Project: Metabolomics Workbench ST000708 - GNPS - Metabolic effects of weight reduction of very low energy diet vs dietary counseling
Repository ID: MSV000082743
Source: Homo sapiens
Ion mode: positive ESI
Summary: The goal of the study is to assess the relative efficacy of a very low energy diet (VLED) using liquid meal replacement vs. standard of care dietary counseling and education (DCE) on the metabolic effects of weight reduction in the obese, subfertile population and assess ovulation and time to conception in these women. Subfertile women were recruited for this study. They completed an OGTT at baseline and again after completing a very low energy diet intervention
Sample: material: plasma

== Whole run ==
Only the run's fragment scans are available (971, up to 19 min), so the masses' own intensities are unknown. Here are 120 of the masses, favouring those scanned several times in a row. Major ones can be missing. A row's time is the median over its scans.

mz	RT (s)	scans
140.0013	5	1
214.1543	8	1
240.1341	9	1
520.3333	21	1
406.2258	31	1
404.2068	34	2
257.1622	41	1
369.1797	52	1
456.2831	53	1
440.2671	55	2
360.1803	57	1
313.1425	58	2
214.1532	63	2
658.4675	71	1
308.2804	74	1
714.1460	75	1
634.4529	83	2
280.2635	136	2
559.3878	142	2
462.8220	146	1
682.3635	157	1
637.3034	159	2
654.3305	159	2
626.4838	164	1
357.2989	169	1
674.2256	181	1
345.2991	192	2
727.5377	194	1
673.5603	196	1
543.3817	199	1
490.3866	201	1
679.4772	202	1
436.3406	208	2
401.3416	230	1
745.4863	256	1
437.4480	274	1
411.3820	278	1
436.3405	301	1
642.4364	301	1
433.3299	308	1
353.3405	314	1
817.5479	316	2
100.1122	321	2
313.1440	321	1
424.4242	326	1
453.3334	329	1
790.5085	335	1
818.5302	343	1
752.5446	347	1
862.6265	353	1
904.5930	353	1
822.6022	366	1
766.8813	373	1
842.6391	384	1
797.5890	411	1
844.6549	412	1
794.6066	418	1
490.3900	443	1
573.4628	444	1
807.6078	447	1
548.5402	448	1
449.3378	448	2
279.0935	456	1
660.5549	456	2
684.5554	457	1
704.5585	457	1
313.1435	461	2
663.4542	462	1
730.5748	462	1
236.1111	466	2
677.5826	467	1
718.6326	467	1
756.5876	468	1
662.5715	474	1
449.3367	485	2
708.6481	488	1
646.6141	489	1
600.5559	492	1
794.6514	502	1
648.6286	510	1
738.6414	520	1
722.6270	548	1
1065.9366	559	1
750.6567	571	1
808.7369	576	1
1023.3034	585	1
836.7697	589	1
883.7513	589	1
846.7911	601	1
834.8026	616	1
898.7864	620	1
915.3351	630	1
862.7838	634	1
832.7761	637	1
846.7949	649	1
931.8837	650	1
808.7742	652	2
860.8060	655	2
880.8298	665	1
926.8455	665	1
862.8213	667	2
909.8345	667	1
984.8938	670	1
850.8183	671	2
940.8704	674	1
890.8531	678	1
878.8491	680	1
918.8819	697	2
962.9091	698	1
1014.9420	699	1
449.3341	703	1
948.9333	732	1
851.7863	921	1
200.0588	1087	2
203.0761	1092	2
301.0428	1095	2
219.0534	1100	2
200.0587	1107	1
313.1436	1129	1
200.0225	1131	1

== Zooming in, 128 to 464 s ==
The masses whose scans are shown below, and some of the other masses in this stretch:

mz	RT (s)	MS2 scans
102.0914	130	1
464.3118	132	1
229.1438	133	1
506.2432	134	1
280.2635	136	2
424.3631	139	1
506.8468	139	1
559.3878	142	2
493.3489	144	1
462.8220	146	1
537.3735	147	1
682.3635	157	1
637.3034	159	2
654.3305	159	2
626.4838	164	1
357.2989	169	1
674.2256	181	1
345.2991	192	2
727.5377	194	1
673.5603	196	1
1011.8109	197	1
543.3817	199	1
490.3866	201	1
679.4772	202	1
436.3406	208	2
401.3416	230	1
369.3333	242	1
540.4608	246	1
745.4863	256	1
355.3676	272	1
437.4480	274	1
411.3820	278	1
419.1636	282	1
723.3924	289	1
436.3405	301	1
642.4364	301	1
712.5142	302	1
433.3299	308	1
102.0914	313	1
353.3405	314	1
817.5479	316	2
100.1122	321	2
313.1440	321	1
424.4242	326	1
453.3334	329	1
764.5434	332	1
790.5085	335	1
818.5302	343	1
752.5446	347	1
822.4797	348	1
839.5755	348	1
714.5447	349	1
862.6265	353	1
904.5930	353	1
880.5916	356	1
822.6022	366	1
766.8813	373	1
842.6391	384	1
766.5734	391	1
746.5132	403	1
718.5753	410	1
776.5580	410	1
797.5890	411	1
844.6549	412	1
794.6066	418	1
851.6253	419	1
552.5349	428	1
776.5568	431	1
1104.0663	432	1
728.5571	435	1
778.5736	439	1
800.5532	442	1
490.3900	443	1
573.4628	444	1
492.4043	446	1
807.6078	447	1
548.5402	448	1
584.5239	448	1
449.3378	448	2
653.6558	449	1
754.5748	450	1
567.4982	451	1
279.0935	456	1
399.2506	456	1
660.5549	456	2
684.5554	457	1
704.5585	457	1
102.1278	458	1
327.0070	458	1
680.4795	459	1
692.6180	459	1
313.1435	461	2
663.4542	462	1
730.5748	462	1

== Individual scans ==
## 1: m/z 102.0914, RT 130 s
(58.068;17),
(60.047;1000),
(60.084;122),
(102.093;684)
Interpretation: Tentative composition C5H12NO+.

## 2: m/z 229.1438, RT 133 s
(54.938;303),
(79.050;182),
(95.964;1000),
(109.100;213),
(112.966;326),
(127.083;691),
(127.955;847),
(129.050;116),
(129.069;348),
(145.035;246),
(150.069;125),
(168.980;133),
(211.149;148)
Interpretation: Low-mass fragments fit 109.100 C8H13+. Formula: undetermined. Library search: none.

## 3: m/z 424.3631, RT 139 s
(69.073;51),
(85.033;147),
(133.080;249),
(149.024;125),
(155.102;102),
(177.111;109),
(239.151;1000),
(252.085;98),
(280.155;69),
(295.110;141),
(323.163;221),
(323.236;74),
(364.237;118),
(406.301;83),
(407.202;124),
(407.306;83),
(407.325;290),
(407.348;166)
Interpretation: Tentative composition C22H50NO6+.

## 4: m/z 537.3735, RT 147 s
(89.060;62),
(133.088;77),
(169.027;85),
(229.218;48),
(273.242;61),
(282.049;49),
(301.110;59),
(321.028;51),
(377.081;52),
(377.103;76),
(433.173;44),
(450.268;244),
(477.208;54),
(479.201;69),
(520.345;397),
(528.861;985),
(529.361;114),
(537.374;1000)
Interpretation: Precursor loses NH3 to 520.345. Low-mass fragments fit 89.060 C4H9O2+. Formula: undetermined. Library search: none.

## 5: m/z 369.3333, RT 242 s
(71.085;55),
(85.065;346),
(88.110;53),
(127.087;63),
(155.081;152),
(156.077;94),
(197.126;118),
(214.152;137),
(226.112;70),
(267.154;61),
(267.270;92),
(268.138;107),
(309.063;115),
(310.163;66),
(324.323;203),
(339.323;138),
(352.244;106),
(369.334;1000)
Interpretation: Precursor loses CH2O to 339.323. Low-mass fragments fit 127.087 C6H11N2O+, 85.065 C5H9O+, 71.085 C5H11+. Formula: undetermined. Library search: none.

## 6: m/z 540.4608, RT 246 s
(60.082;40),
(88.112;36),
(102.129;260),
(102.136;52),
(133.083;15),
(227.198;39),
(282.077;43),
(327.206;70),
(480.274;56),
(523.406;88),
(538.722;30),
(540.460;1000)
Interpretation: Low-mass fragments fit 102.129 C6H16N+, 88.112 C5H14N+. Formula: undetermined. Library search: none.

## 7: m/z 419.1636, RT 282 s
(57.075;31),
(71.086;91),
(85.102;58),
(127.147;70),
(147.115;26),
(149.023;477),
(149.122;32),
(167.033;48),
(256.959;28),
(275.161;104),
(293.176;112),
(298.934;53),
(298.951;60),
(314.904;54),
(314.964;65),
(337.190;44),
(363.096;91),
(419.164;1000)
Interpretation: Low-mass fragments fit 127.147 C9H19+, 85.102 C6H13+, 71.086 C5H11+. Candidate ion formulas, none certain: C21H27N2O5S+, score 0.12. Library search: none.

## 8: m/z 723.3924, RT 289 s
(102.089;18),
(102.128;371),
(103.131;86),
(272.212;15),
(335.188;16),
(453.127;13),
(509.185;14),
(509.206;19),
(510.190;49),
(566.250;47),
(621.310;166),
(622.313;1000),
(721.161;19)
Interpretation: Low-mass fragments fit 102.128 C6H16N+. Formula: undetermined. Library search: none.

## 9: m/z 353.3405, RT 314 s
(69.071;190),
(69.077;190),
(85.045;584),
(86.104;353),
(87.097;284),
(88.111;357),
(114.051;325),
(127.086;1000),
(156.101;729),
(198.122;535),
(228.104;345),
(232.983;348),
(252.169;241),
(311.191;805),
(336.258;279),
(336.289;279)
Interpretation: Low-mass fragments fit 88.111 C5H14N+, 69.071 C5H9+. Formula: undetermined. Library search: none.

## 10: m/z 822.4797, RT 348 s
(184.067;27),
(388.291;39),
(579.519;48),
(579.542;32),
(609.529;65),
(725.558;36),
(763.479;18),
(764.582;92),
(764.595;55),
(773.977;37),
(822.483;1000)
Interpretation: Tentative composition C48H69KN3O6+. This ion alone may not settle the call.

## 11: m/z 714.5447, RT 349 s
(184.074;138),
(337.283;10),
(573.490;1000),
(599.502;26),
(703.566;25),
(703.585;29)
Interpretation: Candidate ion formulas, none certain: C40H77NO7P+, score 0.32. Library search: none.

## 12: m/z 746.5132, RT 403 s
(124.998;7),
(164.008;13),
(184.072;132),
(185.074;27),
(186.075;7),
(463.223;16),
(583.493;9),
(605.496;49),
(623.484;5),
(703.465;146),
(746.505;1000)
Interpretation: Tentative composition C41H74NNaO7P+. This ion alone may not settle the call. Confidence 0.79.
Fragment ions:
- 164.008 = C2H8NNaO4P+
- 463.223 = C23H37NaO6P+
- 703.465 = C39H69NaO7P+
- 746.505 = C41H74NNaO7P+ precursor

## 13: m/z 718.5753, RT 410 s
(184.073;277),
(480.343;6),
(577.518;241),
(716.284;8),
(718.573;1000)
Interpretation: C40H81NO7P+; most likely C40H80NO7P as [M+H]+. No structure assigned. Confidence 0.91. Likely class: Glycerophospholipids.
Fragment ions:
- 184.073 = C5H15NO4P+
- 577.518 = C37H69O4+
- 718.573 = C40H81NO7P+ precursor

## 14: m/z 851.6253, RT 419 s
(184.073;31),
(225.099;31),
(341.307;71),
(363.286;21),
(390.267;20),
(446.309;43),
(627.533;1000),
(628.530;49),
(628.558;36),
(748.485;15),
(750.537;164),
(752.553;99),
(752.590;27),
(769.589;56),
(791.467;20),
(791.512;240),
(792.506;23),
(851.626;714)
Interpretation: A weak lead: PC 38:4, C46H84NO8P, [M+CH3CN+H]+. This ion alone may not settle the call. Confidence 0.52.
Fragment ions:
- 628.530 = C40H70NO4+
- 750.537 = C47H75O5P+•
- 851.626 = C48H88N2O8P+ precursor

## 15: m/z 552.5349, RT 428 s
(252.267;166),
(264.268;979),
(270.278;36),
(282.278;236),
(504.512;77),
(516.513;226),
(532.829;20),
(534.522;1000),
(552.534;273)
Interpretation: The fragments point to ceramide: Cer 18:1;O2/17:0, C35H69NO3, [M+H]+. Double-bond positions are not determined.
Fragment ions:
- 252.267 = C17H34N+
- 264.268 = C18H34N+
- 282.278 = C18H36NO+
- 504.512 = C34H66NO+
- 516.513 = C35H66NO+
- 534.522 = C35H68NO2+
- 552.534 = C35H70NO3+ precursor

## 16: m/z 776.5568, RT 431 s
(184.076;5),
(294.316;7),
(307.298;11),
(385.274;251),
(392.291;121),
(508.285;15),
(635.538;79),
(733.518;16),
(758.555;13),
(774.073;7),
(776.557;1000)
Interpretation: A weak lead: PE O-40:7, C45H78NO7P, [M+H]+. Confidence 0.51.
Fragment ions:
- 307.298 = C21H39O+
- 385.274 = C25H37O3+
- 392.291 = C20H43NO4P+
- 508.285 = C27H43NO6P+
- 635.538 = C43H71O3+
- 733.518 = C43H74O7P+
- 776.557 = C45H79NO7P+ precursor

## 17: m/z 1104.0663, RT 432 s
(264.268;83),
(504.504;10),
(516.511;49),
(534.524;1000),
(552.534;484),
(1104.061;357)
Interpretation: Elutes with scan 15, and together they fit one molecule, C35H69NO3, as [M+H]+ there and [2M+H]+ here. The ion is then C70H139N2O6+.

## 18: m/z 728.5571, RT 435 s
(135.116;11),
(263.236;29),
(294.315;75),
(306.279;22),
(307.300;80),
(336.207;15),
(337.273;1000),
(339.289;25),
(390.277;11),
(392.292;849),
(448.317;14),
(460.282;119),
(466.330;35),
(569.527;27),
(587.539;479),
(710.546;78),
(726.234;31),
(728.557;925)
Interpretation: A weak lead: PE O-36:3, C41H78NO7P, [M+H]+. Confidence 0.52.
Fragment ions:
- 294.315 = C20H40N+
- 307.300 = C21H39O+
- 337.273 = C21H37O3+
- 460.282 = C23H43NO6P+
- 587.539 = C39H71O3+
- 710.546 = C41H77NO6P+
- 728.557 = C41H79NO7P+ precursor

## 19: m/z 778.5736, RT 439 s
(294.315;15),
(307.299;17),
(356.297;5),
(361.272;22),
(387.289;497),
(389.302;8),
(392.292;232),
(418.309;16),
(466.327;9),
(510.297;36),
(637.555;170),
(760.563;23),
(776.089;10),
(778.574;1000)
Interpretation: A weak lead: PE O-40:6, C45H80NO7P, [M+H]+. Confidence 0.55.
Fragment ions:
- 361.272 = C23H37O3+
- 387.289 = C25H39O3+
- 510.297 = C27H45NO6P+
- 637.555 = C43H73O3+
- 760.563 = C45H79NO6P+
- 778.574 = C45H81NO7P+ precursor

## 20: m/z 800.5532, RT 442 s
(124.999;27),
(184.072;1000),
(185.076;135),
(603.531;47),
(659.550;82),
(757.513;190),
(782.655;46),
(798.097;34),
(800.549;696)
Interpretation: Elutes with scan 19, and together they fit one molecule, C45H80NO7P, as [M+H]+ there and [M+Na]+ here. That would make the ion C45H80NNaO7P+.
Fragment ions:
- 757.513 = C43H75NaO7P+
- 800.549 = C45H80NNaO7P+ precursor

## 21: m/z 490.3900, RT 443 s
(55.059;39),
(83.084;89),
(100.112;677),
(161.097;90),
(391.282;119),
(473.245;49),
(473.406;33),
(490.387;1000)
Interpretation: Low-mass fragments fit 100.112 C6H14N+. Candidate ion formulas, none certain: C30H52NO4+, score 0.38. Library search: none.

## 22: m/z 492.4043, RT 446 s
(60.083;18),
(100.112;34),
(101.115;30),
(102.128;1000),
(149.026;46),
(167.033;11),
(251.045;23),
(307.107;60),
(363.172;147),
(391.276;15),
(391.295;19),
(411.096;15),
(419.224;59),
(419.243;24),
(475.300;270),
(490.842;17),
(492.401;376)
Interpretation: Tentative composition C30H54NO4+. The call may need more than this one scan. Confidence 0.73.

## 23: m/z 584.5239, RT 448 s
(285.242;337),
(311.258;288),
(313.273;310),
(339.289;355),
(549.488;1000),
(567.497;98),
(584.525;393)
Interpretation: Lipid: DG 32:1 (C35H66O5, [M+NH4]+). Only the total of carbons and double bonds is known.
Fragment ions:
- 285.242 = C17H33O3+
- 311.258 = C19H35O3+
- 313.273 = C19H37O3+
- 339.289 = C21H39O3+
- 549.488 = C35H65O4+
- 567.497 = C35H67O5+
- 584.525 = C35H70NO5+ precursor

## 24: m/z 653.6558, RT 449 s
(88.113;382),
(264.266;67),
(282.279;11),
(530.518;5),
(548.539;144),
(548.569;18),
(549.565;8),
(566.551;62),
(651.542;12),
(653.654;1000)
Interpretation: Low-mass fragments fit 88.113 C5H14N+. Candidate ion formulas, none certain: C41H85N2O3+, score 0.25. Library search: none.

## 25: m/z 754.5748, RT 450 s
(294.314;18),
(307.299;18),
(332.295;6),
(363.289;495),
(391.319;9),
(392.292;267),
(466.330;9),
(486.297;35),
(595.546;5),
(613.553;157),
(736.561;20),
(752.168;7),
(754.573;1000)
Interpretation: A weak lead: PE O-38:4, C43H80NO7P, [M+H]+. Confidence 0.60.
Fragment ions:
- 363.289 = C23H39O3+
- 392.292 = C20H43NO4P+
- 486.297 = C25H45NO6P+
- 613.553 = C41H73O3+
- 736.561 = C43H79NO6P+
- 754.573 = C43H81NO7P+ precursor

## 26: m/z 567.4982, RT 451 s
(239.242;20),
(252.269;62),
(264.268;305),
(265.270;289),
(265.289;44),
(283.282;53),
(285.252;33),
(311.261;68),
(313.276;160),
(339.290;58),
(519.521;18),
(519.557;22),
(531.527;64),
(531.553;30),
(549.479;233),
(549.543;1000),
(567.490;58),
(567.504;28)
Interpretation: Comes out with scan 23, and the two masses fit one molecule, C35H66O5, as [M+NH4]+ there and [M+H]+ here. So this ion is probably C35H67O5+.

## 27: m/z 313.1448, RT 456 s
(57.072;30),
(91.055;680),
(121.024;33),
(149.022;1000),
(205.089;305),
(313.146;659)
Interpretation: Low-mass fragments fit 91.055 C7H7+. Candidate ion formulas, none certain: C10H26N4O3PS+, score 0.11. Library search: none.

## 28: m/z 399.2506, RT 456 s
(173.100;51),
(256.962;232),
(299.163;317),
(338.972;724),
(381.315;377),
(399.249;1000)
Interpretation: Tentative composition C23H36NaO4+.

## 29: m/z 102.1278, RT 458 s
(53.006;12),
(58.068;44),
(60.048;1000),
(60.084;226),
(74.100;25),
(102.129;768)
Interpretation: Tentative composition C6H16N+. Much of the strong signal is not assigned to this ion.

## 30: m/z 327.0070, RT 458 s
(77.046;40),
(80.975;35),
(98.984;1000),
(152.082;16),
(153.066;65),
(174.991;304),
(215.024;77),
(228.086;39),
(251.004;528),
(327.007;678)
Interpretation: C9H19Cl3O4P+; most likely C9H18Cl3O4P as [M+H]+. No structure assigned. A better scan would help confirm this. Confidence 0.82.
Chance of each structure for C9H18Cl3O4P [M+H]+:
- Tris(1-chloro-2-propyl)phosphate, CC(CCl)OP(=O)(OC(C)CCl)OC(C)CCl 26%
- Tris(3-chloropropyl) phosphate, O=P(OCCCCl)(OCCCCl)OCCCCl 3%
- something else 71%

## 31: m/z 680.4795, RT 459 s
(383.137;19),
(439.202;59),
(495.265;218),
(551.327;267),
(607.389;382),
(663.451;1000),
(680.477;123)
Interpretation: [M+NH4]+ of C42H63O4P, probably Tris(2,4-di-tert-butylphenyl)phosphate, CC(C)(C)c1ccc(OP(=O)(Oc2ccc(C(C)(C)C)cc2C(C)(C)C)Oc2ccc(C(C)(C)C)cc2C(C)(C)C)c(C(C)(C)C)c1. Confidence 0.73.
Chance of each structure for C42H63O4P [M+NH4]+:
- Tris(2,4-di-tert-butylphenyl)phosphate, CC(C)(C)c1ccc(OP(=O)(Oc2ccc(C(C)(C)C)cc2C(C)(C)C)Oc2ccc(C(C)(C)C)cc2C(C)(C)C)c(C(C)(C)C)c1 73%
- tris(3,5-ditert-butylphenyl) phosphate, CC(C)(C)c1cc(OP(=O)(Oc2cc(C(C)(C)C)cc(C(C)(C)C)c2)Oc2cc(C(C)(C)C)cc(C(C)(C)C)c2)cc(C(C)(C)C)c1 4%
- something else 23%
Fragment ions:
- 439.202 = C26H32O4P+
- 495.265 = C30H40O4P+
- 551.327 = C34H48O4P+
- 607.389 = C38H56O4P+
- 663.451 = C42H64O4P+
- 680.477 = C42H67NO4P+ precursor

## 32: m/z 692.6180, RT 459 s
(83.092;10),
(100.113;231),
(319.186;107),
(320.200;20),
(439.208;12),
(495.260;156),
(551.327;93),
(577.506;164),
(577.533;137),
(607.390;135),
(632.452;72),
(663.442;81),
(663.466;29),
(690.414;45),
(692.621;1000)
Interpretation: Tentative composition C43H82NO5+. A better scan would help confirm this.

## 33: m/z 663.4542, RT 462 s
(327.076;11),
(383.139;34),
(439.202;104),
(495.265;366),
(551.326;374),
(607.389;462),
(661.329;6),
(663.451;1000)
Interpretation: Appears at about the same time as scan 31, and together they fit one molecule, C42H63O4P, as [M+NH4]+ there and [M+H]+ here. Level 2: Tris(2,4-di-tert-butylphenyl)phosphate | C42H63O4P | [M+H]+ | c1(C(C)(C)C)cc(C(C)(C)C)ccc1OP(=O)(Oc1ccc(C(C)(C)C)cc1C(C)(C)C)Oc1ccc(C(C)(C)C)cc1C(C)(C)C Isomers are not excluded.
Fragment ions:
- 383.139 = C22H24O4P+
- 439.202 = C26H32O4P+
- 495.265 = C30H40O4P+
- 551.326 = C34H48O4P+
- 607.389 = C38H56O4P+
- 663.451 = C42H64O4P+ precursor

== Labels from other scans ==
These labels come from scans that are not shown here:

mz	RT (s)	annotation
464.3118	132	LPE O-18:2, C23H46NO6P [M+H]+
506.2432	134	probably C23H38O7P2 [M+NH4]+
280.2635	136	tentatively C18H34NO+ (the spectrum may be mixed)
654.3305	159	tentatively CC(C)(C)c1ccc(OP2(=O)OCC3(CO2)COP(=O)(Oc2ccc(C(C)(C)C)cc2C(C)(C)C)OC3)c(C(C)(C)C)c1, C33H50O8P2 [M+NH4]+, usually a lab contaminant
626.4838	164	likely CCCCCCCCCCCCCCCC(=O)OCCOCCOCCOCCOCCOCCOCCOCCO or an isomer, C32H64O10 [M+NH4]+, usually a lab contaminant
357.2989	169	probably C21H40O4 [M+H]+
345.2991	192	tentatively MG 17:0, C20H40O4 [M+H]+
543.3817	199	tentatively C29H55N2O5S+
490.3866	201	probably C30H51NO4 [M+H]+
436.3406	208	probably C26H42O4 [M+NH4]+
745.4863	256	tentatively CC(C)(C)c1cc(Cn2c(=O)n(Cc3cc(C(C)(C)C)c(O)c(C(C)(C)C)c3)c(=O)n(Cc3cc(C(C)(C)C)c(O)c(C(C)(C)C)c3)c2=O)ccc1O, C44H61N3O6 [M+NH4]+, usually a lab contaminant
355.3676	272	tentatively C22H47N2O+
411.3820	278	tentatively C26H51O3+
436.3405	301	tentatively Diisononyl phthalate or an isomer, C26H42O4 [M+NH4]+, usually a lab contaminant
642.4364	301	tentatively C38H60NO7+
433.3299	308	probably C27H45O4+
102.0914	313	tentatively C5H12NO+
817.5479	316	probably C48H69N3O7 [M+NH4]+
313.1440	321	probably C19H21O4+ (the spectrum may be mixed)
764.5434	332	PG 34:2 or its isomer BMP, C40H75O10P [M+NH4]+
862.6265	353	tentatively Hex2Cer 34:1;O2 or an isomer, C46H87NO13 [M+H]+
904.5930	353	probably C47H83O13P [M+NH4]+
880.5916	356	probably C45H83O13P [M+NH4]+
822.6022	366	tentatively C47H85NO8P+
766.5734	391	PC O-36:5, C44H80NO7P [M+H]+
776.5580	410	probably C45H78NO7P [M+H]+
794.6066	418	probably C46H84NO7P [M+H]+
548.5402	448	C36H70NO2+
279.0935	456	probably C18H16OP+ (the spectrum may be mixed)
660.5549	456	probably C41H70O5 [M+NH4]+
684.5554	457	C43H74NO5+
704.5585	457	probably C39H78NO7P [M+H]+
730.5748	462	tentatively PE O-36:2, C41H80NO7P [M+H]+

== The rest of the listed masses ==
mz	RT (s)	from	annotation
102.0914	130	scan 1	tentatively C5H12NO+
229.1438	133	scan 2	no label
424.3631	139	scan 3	tentatively C22H50NO6+
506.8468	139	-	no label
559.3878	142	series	probably a PEG-type polymer or detergent, one of a series with steps of C2H4O
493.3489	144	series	probably a PEG-type polymer or detergent, one of a series with steps of C2H4O
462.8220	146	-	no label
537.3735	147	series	probably a PEG-type polymer or detergent, one of a series with steps of C2H4O
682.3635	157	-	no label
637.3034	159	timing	probably [M+H]+ of the molecule that gives 654.3305 (C33H50O8P2), usually a lab contaminant
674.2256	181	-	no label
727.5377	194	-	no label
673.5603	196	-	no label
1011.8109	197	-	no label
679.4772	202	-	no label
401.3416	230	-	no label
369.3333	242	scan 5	no label
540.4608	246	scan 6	no label
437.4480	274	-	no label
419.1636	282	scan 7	no label
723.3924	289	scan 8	no label
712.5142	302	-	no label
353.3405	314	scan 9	no label
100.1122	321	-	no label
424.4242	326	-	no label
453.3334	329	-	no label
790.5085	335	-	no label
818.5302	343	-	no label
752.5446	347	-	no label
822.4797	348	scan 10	tentatively C48H69KN3O6+
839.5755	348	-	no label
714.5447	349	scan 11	no label
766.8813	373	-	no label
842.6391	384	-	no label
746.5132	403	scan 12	tentatively C41H74NNaO7P+
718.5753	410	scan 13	probably C40H80NO7P [M+H]+
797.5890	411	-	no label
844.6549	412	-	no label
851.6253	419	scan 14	tentatively PC 38:4, C46H84NO8P [M+CH3CN+H]+
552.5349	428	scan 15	Cer 18:1;O2/17:0, C35H69NO3 [M+H]+
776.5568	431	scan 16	tentatively PE O-40:7, C45H78NO7P [M+H]+
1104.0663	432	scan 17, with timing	probably [2M+H]+ of the molecule that gives 552.5349 (Cer 18:1;O2/17:0)
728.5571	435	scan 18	tentatively PE O-36:3, C41H78NO7P [M+H]+
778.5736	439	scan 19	tentatively PE O-40:6, C45H80NO7P [M+H]+
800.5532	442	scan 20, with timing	probably [M+Na]+ of the molecule that gives 778.5736 (tentatively PE O-40:6)
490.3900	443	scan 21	no label
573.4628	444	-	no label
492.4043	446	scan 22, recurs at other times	tentatively C30H54NO4+ (perhaps background, or a peak's tail)
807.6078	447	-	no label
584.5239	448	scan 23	DG 32:1, C35H66O5 [M+NH4]+
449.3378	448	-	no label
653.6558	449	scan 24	no label
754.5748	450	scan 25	tentatively PE O-38:4, C43H80NO7P [M+H]+
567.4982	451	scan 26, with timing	probably [M+H]+ of the molecule that gives 584.5239 (DG 32:1)
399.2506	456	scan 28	tentatively C23H36NaO4+
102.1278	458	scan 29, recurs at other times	tentatively C6H16N+ (the spectrum may be mixed) (perhaps background, or a peak's tail)
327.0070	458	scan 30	probably C9H18Cl3O4P [M+H]+
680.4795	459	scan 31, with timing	probably [M+NH4]+ of the molecule that gives 663.4542 (putatively Tris(2,4-di-tert-butylphenyl)phosphate), usually a lab contaminant
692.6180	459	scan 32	tentatively C43H82NO5+
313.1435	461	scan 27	no label
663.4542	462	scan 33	putatively Tris(2,4-di-tert-butylphenyl)phosphate, C42H63O4P [M+H]+, usually a lab contaminant

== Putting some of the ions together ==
- At 159 s, 2 masses probably come from one molecule, tentatively CC(C)(C)c1ccc(OP2(=O)OCC3(CO2)COP(=O)(Oc2ccc(C(C)(C)C)cc2C(C)(C)C)OC3)c(C(C)(C)C)c1 (C33H50O8P2), usually a lab contaminant: 654.3305 [M+NH4]+ and 637.3034 [M+H]+.
- At 428 s, 2 masses probably come from one molecule, Cer 18:1;O2/17:0 (C35H69NO3): 552.5349 [M+H]+ and 1104.0663 [2M+H]+.
- At 439 s, 2 masses probably come from one molecule, tentatively PE O-40:6 (C45H80NO7P): 778.5736 [M+H]+ and 800.5532 [M+Na]+.
- At 448 s, 2 masses probably come from one molecule, DG 32:1 (C35H66O5): 584.5239 [M+NH4]+ and 567.4982 [M+H]+.
- At 462 s, 2 masses probably come from one molecule, putatively Tris(2,4-di-tert-butylphenyl)phosphate (C42H63O4P), usually a lab contaminant: 663.4542 [M+H]+ and 680.4795 [M+NH4]+.